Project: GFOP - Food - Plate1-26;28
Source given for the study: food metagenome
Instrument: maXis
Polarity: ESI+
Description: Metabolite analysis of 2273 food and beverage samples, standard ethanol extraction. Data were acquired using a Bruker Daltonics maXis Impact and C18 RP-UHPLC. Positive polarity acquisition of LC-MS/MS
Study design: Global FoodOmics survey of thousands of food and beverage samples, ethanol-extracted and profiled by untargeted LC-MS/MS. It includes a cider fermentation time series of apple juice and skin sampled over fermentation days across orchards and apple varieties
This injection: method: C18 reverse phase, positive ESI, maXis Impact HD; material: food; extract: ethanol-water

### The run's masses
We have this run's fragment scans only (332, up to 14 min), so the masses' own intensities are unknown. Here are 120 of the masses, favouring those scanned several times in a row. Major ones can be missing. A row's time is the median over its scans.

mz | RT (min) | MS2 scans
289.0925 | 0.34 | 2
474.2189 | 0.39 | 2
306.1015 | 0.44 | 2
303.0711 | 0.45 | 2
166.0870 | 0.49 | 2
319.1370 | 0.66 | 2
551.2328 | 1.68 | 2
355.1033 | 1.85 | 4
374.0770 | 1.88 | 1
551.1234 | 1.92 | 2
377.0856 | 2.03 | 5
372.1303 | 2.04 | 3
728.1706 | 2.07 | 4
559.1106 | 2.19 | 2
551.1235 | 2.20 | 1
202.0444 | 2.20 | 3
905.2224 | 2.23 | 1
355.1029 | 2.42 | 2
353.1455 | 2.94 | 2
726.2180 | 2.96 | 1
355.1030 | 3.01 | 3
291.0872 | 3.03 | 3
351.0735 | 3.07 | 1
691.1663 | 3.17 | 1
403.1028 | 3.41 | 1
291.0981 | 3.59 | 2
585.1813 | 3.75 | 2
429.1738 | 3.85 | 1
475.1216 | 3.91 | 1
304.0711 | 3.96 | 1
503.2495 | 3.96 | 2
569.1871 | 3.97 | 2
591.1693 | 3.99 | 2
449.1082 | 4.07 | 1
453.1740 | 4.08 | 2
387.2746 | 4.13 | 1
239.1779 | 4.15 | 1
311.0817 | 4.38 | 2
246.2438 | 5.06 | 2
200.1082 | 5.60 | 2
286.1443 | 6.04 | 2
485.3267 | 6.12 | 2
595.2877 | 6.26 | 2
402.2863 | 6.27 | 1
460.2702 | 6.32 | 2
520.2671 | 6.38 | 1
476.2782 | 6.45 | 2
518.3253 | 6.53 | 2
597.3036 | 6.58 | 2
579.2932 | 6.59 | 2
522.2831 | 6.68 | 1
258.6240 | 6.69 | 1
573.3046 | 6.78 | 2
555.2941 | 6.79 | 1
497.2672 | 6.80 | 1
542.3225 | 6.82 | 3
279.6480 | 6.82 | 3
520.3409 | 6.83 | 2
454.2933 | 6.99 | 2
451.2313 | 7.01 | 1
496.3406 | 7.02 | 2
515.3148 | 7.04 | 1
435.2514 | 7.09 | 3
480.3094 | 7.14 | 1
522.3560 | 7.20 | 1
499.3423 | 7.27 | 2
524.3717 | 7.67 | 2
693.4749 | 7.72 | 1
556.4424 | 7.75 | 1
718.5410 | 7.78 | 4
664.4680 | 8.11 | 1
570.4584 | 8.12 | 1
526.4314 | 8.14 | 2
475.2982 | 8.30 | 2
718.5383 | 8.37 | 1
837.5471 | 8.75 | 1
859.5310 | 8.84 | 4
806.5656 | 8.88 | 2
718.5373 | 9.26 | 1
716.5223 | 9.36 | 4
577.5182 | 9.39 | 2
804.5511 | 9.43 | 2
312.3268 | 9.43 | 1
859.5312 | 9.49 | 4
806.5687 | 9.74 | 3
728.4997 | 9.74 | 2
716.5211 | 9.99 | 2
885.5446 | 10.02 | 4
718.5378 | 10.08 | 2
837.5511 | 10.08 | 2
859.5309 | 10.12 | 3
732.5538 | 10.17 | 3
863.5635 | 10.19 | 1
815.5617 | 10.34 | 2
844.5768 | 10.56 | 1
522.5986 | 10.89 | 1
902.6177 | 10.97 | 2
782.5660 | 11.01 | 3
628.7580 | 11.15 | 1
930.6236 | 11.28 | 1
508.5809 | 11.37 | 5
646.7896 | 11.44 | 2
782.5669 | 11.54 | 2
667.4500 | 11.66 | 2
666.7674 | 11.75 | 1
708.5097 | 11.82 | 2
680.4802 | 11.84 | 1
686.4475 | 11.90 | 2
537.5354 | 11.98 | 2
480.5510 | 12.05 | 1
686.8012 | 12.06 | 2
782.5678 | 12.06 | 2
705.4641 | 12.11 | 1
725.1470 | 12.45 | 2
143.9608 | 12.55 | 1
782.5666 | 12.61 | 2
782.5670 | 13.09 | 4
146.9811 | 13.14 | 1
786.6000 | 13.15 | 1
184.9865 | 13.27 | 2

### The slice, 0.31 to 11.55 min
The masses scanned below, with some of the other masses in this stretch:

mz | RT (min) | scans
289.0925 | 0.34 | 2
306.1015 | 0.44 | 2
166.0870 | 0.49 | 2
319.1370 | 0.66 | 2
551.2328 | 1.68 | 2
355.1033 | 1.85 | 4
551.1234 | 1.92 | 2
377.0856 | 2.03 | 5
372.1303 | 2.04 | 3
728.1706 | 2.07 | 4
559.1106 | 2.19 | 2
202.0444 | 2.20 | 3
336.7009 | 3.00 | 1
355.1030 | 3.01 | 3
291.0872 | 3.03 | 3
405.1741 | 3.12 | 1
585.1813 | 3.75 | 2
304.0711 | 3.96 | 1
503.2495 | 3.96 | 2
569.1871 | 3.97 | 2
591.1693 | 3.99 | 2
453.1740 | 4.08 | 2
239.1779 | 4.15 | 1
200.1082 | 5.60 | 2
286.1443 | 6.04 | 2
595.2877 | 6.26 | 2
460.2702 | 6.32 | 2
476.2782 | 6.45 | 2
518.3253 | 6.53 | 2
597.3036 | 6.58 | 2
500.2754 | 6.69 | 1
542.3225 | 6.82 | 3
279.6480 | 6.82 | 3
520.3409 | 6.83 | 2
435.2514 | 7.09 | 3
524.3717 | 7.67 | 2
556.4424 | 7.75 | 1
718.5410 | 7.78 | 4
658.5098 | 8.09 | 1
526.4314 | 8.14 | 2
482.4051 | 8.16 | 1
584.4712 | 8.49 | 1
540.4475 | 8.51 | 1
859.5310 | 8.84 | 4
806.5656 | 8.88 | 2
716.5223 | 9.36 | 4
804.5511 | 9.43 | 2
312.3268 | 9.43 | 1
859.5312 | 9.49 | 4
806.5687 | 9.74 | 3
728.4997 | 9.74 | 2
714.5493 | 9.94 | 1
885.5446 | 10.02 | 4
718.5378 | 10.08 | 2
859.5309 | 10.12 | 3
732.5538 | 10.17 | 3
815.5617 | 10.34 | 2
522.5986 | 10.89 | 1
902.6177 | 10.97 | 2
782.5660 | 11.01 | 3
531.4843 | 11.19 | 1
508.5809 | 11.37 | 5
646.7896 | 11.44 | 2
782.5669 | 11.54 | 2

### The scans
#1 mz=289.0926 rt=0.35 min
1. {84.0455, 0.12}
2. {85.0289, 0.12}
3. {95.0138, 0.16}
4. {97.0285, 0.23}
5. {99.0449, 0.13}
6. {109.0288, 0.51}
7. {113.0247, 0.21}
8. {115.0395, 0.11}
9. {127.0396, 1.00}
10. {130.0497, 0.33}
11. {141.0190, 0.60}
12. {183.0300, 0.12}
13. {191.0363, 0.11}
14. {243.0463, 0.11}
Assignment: Ion formula C12H17O8+; adduct and structure open. Estimated probability 0.98.
Assigned peaks: m/z 85.0289 C4H5O2+; m/z 95.0138 C5H3O2+; m/z 97.0285 C5H5O2+; m/z 99.0449 C5H7O2+; m/z 109.0288 C6H5O2+; m/z 113.0247 C5H5O3+; m/z 115.0395 C5H7O3+; m/z 127.0396 C6H7O3+; m/z 141.0190 C6H5O4+; m/z 183.0300 C8H7O5+; m/z 191.0363 C10H7O4+

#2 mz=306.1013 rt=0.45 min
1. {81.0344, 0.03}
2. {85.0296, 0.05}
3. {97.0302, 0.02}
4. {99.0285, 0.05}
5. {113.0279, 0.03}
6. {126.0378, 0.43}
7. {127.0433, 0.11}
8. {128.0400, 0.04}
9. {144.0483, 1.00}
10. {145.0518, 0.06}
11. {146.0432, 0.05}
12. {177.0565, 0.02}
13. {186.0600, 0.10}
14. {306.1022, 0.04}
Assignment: Ion C12H20NO6S+, likely [M+H]+ of C12H19NO6S; structure open. Estimated probability 0.95.
Ranked candidates for C12H19NO6S [M+H]+: 0.21 Cc1ncsc1CCOC1OC(CO)C(O)C(O)C1O (in silico); 0.03 Cc1csc(CCOC2OC(CO)C(O)C(O)C2O)n1; 0.76 other
Assigned peaks: m/z 85.0296 C4H5O2+; m/z 126.0378 C6H8NS+; m/z 144.0483 C6H10NOS+; m/z 186.0600 C8H12NO2S+; m/z 306.1022 C12H20NO6S+ precursor

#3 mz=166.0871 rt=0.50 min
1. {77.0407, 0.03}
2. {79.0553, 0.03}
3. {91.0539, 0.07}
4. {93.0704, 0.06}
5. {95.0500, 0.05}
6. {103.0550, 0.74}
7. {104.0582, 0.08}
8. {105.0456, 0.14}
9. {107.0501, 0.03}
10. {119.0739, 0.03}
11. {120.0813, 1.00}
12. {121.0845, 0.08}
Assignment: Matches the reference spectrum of Phenylalanine. Formula C9H11NO2, ion [M+H]+, structure NC(Cc1ccccc1)C(=O)O.
Assigned peaks: m/z 79.0553 C6H7+ (C3H5NO2 lost); m/z 91.0539 C7H7+ benzyl/tropylium; m/z 93.0704 C7H9+ (C2H3NO2 lost); m/z 95.0500 C6H7O+ (C3H5NO lost); m/z 103.0550 C8H7+ (CH5NO2 lost); m/z 120.0813 C8H10N+ phenylalanine immonium

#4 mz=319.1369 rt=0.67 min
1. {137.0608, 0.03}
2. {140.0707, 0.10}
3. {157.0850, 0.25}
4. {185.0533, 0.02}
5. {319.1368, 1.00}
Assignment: Ion formula probably C12H24NaO8+. Estimated probability 0.72.
Assigned peaks: m/z 137.0608 C8H9O2+; m/z 157.0850 C6H14NaO3+; m/z 319.1368 C12H24NaO8+ precursor

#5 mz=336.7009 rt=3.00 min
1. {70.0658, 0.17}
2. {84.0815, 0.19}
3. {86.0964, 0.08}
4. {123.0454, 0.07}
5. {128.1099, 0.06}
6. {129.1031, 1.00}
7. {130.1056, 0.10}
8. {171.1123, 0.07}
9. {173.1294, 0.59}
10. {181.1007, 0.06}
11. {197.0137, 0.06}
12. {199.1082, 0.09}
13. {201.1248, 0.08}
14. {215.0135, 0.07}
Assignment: Small ions: 123.0454 C7H7O2+, 86.0964 C5H12N+, 84.0815 C5H10N+, 70.0658 C4H8N+. Formula: undetermined. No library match.

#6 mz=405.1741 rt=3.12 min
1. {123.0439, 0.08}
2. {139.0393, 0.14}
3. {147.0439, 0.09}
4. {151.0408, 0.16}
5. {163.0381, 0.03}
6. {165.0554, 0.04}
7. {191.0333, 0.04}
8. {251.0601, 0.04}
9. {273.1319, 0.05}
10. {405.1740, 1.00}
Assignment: Mass differences fit C5H8O4 to 273.1319. Formula candidates: C16H30NaO10+, score 0.34. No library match.

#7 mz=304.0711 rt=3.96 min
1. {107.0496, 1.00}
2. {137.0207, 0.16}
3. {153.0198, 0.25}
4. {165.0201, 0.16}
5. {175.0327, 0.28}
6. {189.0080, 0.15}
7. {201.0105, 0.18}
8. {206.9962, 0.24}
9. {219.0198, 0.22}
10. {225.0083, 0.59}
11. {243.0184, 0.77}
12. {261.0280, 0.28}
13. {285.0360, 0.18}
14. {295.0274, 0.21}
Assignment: Likely calcium adduct ion: CaC10H18NO7+. Estimated probability 0.62.

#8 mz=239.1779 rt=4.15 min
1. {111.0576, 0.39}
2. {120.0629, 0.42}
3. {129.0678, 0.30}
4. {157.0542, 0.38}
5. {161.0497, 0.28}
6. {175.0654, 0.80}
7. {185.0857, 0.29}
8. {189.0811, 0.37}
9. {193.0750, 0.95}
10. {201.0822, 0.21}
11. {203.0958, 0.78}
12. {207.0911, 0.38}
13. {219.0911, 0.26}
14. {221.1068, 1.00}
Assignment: Formula: undetermined. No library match.

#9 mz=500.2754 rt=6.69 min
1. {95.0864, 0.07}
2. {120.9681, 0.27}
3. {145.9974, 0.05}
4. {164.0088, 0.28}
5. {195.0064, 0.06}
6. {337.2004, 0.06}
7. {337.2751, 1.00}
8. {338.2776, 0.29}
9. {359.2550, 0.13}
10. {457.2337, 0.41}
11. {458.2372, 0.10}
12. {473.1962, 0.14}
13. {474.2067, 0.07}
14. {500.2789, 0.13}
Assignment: [M+Na]+ of LPE 18:2, C23H44NO7P. Estimated probability 0.91.
Assigned peaks: m/z 95.0864 C7H11+; m/z 120.9681 C2H2O4P+; m/z 164.0088 C2H8NNaO4P+; m/z 457.2337 C21H39NaO7P+ (C2H5N lost); m/z 500.2789 C23H44NNaO7P+ precursor

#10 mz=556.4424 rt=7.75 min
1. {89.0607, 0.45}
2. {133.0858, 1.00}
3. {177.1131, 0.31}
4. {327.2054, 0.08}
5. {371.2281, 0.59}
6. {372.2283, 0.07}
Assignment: [M+NH4]+ of C28H58O9; probably Octaethylene glycol monododecyl ether, CCCCCCCCCCCCOCCOCCOCCOCCOCCOCCOCCOCCO or a near isomer. Estimated probability 0.75.
Assigned peaks: m/z 89.0607 C4H9O2+; m/z 133.0858 C6H13O3+; m/z 177.1131 C8H17O4+; m/z 327.2054 C14H31O8+; m/z 371.2281 C16H35O9+

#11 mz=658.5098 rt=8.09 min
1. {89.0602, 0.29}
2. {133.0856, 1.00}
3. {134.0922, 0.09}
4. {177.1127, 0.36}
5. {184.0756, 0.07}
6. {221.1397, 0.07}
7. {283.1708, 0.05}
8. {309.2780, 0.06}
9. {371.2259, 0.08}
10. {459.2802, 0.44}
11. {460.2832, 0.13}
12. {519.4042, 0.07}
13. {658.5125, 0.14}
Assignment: Ion C33H72NO11+, likely [M+NH4]+ of C33H68O11; structure open.

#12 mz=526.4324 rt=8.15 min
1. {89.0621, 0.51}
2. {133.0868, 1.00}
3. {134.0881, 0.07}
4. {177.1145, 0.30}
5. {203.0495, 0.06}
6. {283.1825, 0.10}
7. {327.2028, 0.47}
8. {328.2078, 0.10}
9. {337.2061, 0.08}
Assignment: Ion C27H60NO8+, likely [M+NH4]+ of C27H56O8; structure open. Estimated probability 0.86. Likely class: Organooxygen compounds. This scan alone may not settle the call.
Ranked candidates for C27H56O8 [M+NH4]+: 0.16 CCCCCCCCCCCCCOCCOCCOCCOCCOCCOCCOCCO; 0.05 CCCCCCCCCCCC(C)OCCOCCOCCOCCOCCOCCOCCO (in silico); 0.79 other
Assigned peaks: m/z 327.2028 C14H31O8+

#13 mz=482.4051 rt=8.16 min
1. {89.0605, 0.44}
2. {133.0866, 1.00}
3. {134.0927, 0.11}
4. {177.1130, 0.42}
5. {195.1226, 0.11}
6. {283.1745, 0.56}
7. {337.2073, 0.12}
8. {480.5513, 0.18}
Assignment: Ion C25H56NO7+, likely [M+NH4]+ of C25H52O7; structure open. Estimated probability 0.86.
Ranked candidates for C25H52O7 [M+NH4]+: 0.24 CCCCCCCCCCCCCOCCOCCOCCOCCOCCOCCO; 0.08 CCCCCCCCCCCC(C)OCCOCCOCCOCCOCCOCCO (in silico); 0.68 other
Assigned peaks: m/z 195.1226 C8H19O5+

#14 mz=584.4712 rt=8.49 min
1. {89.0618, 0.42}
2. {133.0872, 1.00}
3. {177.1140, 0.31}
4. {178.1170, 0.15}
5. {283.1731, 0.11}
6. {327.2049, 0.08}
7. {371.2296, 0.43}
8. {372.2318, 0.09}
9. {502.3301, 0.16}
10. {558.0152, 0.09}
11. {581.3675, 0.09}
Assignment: Tentatively CCCCCCCCCCCCCCOCCOCCOCCOCCOCCOCCOCCOCCO or a related isomer (C30H62O9, [M+NH4]+). This scan alone may not settle the call. Estimated probability 0.62.
Assigned peaks: m/z 133.0872 C6H13O3+; m/z 177.1140 C8H17O4+; m/z 327.2049 C14H31O8+; m/z 371.2296 C16H35O9+

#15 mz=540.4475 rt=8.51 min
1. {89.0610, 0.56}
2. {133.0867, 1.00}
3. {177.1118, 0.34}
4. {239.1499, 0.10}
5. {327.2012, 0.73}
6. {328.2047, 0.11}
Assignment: Tentatively CCCCCCCCCCCCCCOCCOCCOCCOCCOCCOCCOCCO or a related isomer (C28H58O8, [M+NH4]+). Estimated probability 0.60.
Assigned peaks: m/z 239.1499 C10H23O6+; m/z 327.2012 C14H31O8+

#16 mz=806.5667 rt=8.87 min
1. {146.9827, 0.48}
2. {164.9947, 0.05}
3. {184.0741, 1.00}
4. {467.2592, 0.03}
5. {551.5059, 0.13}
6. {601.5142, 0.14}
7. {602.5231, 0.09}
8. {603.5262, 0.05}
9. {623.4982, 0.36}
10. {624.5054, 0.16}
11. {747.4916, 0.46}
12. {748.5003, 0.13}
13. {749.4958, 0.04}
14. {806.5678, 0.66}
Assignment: Ion formula probably C44H82NNaO8P+. Estimated probability 0.74. Likely class: Glycerophospholipids.
Assigned peaks: m/z 146.9827 C2H5NaO4P+; m/z 806.5678 C44H82NNaO8P+ precursor

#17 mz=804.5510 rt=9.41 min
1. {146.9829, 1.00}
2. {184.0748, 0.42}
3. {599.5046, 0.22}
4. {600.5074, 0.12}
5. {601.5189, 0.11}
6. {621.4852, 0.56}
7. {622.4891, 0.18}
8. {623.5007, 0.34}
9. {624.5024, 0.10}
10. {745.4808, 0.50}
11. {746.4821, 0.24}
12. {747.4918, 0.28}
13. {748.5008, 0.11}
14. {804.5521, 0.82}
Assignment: A weak lead: PC 36:4, C44H80NO8P, [M+Na]+. Estimated probability 0.60.
Assigned peaks: m/z 146.9829 C2H5NaO4P+; m/z 745.4808 C41H71NaO8P+ (C3H9N lost); m/z 748.5008 C41H74NaO8P+•; m/z 804.5521 C44H80NNaO8P+ precursor

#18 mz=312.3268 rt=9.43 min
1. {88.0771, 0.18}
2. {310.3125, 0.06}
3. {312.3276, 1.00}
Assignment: Ion C20H42NO+, likely [M+H]+ of C20H41NO; structure open. Estimated probability 0.82.
Ranked candidates for C20H41NO [M+H]+: 0.34 4-hexadecylmorpholine, CCCCCCCCCCCCCCCCN1CCOCC1; 0.66 other
Assigned peaks: m/z 88.0771 C4H10NO+; m/z 312.3276 C20H42NO+ precursor

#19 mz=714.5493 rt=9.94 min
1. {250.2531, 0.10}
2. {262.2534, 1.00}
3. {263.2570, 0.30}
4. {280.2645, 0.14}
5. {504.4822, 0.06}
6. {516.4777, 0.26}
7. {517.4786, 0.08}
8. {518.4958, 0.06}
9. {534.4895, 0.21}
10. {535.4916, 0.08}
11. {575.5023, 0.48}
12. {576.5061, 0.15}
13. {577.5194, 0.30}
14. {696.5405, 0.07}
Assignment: A weak lead: HexCer 34:2;O3, C40H75NO9, [M+H]+. Estimated probability 0.53.
Assigned peaks: m/z 250.2531 C17H32N+; m/z 262.2534 C18H32N+; m/z 280.2645 C18H34NO+; m/z 504.4822 C33H62NO2+; m/z 518.4958 C34H64NO2+; m/z 534.4895 C34H64NO3+; m/z 577.5194 C37H69O4+; m/z 696.5405 C40H74NO8+ (H2O lost)

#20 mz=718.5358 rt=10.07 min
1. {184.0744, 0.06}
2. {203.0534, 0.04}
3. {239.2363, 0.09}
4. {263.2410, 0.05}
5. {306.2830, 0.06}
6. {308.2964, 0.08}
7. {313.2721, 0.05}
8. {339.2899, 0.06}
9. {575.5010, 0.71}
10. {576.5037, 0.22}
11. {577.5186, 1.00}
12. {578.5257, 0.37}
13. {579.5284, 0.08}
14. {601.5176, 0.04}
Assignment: Ion formula C39H77NO8P+; adduct and structure open. This scan alone may not settle the call. Estimated probability 0.96.
Assigned peaks: m/z 184.0744 C5H15NO4P+; m/z 306.2830 C20H36NO+; m/z 308.2964 C20H38NO+; m/z 339.2899 C21H39O3+; m/z 577.5186 C37H69O4+

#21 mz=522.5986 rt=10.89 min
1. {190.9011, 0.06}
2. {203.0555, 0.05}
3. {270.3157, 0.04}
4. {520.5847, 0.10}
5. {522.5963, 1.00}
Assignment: Ion formula C36H76N+; adduct and structure open.

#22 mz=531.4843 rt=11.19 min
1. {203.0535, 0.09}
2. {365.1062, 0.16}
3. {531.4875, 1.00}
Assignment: Ion formula C32H64N2NaO2+; adduct and structure open. This ion alone may not settle the call.

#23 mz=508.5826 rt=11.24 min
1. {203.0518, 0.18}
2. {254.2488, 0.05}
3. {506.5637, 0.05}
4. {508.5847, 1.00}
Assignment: Ion formula probably C35H74N+. This scan alone may not settle the call.

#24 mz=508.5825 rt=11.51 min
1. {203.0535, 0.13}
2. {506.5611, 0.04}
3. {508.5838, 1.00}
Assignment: Ion formula probably C35H74N+. This scan alone may not settle the call.

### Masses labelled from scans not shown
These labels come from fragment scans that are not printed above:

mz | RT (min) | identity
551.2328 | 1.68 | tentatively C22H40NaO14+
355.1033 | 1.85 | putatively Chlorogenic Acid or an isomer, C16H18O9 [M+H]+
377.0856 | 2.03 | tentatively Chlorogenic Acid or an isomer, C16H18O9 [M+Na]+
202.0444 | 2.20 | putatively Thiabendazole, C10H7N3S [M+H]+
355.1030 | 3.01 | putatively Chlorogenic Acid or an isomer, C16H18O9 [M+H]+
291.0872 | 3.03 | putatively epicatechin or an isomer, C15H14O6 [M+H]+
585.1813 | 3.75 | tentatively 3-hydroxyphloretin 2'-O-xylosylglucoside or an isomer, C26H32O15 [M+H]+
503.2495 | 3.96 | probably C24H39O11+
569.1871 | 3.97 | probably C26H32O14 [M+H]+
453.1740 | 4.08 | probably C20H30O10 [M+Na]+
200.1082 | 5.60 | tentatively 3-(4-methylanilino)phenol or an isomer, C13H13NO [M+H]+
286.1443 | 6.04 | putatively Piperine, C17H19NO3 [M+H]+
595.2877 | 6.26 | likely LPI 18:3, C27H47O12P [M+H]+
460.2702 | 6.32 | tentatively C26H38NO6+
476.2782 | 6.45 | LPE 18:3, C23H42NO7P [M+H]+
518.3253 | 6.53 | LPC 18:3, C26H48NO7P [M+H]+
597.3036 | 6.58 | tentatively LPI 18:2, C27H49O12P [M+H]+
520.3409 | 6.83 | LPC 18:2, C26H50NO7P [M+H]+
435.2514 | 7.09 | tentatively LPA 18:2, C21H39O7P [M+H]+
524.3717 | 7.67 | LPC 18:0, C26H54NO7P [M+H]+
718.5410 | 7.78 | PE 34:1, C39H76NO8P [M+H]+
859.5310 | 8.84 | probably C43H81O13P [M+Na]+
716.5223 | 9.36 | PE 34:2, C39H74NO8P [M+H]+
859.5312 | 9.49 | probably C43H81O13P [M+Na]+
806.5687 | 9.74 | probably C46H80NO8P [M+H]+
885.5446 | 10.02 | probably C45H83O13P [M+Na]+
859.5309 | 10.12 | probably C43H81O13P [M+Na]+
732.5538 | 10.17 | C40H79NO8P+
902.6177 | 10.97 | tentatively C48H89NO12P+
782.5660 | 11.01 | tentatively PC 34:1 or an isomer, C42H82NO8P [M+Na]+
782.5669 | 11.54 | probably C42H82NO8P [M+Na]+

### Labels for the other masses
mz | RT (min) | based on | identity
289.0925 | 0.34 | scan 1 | C12H17O8+
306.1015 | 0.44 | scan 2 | probably C12H19NO6S [M+H]+
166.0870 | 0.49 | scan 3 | putatively Phenylalanine, C9H11NO2 [M+H]+
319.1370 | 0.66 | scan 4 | tentatively C12H24NaO8+
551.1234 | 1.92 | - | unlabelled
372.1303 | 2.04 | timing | probably [M+NH4]+ of the molecule that gives 377.0856 (tentatively Chlorogenic Acid or an isomer)
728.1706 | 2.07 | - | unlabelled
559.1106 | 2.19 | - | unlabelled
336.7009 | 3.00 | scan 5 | unlabelled
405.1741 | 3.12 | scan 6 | unlabelled
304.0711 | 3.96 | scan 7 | probably a calcium adduct ion
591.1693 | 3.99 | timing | probably [M+Na]+ of the molecule that gives 569.1871 (C26H32O14)
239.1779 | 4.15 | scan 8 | unlabelled
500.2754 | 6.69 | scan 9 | LPE 18:2, C23H44NO7P [M+Na]+
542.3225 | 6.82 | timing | probably [M+Na]+ of the molecule that gives 520.3409 (LPC 18:2)
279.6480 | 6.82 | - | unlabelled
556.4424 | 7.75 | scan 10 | likely Octaethylene glycol monododecyl ether or an isomer, C28H58O9 [M+NH4]+, usually a lab contaminant
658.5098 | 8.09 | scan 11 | probably C33H68O11 [M+NH4]+
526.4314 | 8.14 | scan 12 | probably C27H56O8 [M+NH4]+
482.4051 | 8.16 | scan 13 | probably C25H52O7 [M+NH4]+
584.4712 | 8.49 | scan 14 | tentatively CCCCCCCCCCCCCCOCCOCCOCCOCCOCCOCCOCCOCCO or an isomer, C30H62O9 [M+NH4]+, usually a lab contaminant
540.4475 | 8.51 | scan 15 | tentatively CCCCCCCCCCCCCCOCCOCCOCCOCCOCCOCCOCCO or an isomer, C28H58O8 [M+NH4]+, usually a lab contaminant
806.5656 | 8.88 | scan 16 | tentatively C44H82NNaO8P+
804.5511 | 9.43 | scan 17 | tentatively PC 36:4, C44H80NO8P [M+Na]+
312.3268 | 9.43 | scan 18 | probably C20H41NO [M+H]+
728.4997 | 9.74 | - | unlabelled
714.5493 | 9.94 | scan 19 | tentatively HexCer 34:2;O3, C40H75NO9 [M+H]+
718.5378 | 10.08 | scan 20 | probably C39H77NO8P+
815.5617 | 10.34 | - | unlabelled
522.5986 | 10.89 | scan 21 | probably C36H76N+
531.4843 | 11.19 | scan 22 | probably C32H64N2NaO2+
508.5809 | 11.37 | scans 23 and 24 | tentatively C35H74N+
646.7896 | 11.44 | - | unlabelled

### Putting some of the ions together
- At 2.03 min, 2 masses probably come from one molecule, tentatively Chlorogenic Acid or an isomer (C16H18O9): 377.0856 [M+Na]+ and 372.1303 [M+NH4]+.
- At 3.97 min, 2 masses probably come from one molecule, C26H32O14: 569.1871 [M+H]+ and 591.1693 [M+Na]+.
- At 6.83 min, 2 masses probably come from one molecule, LPC 18:2 (C26H50NO7P): 520.3409 [M+H]+ and 542.3225 [M+Na]+.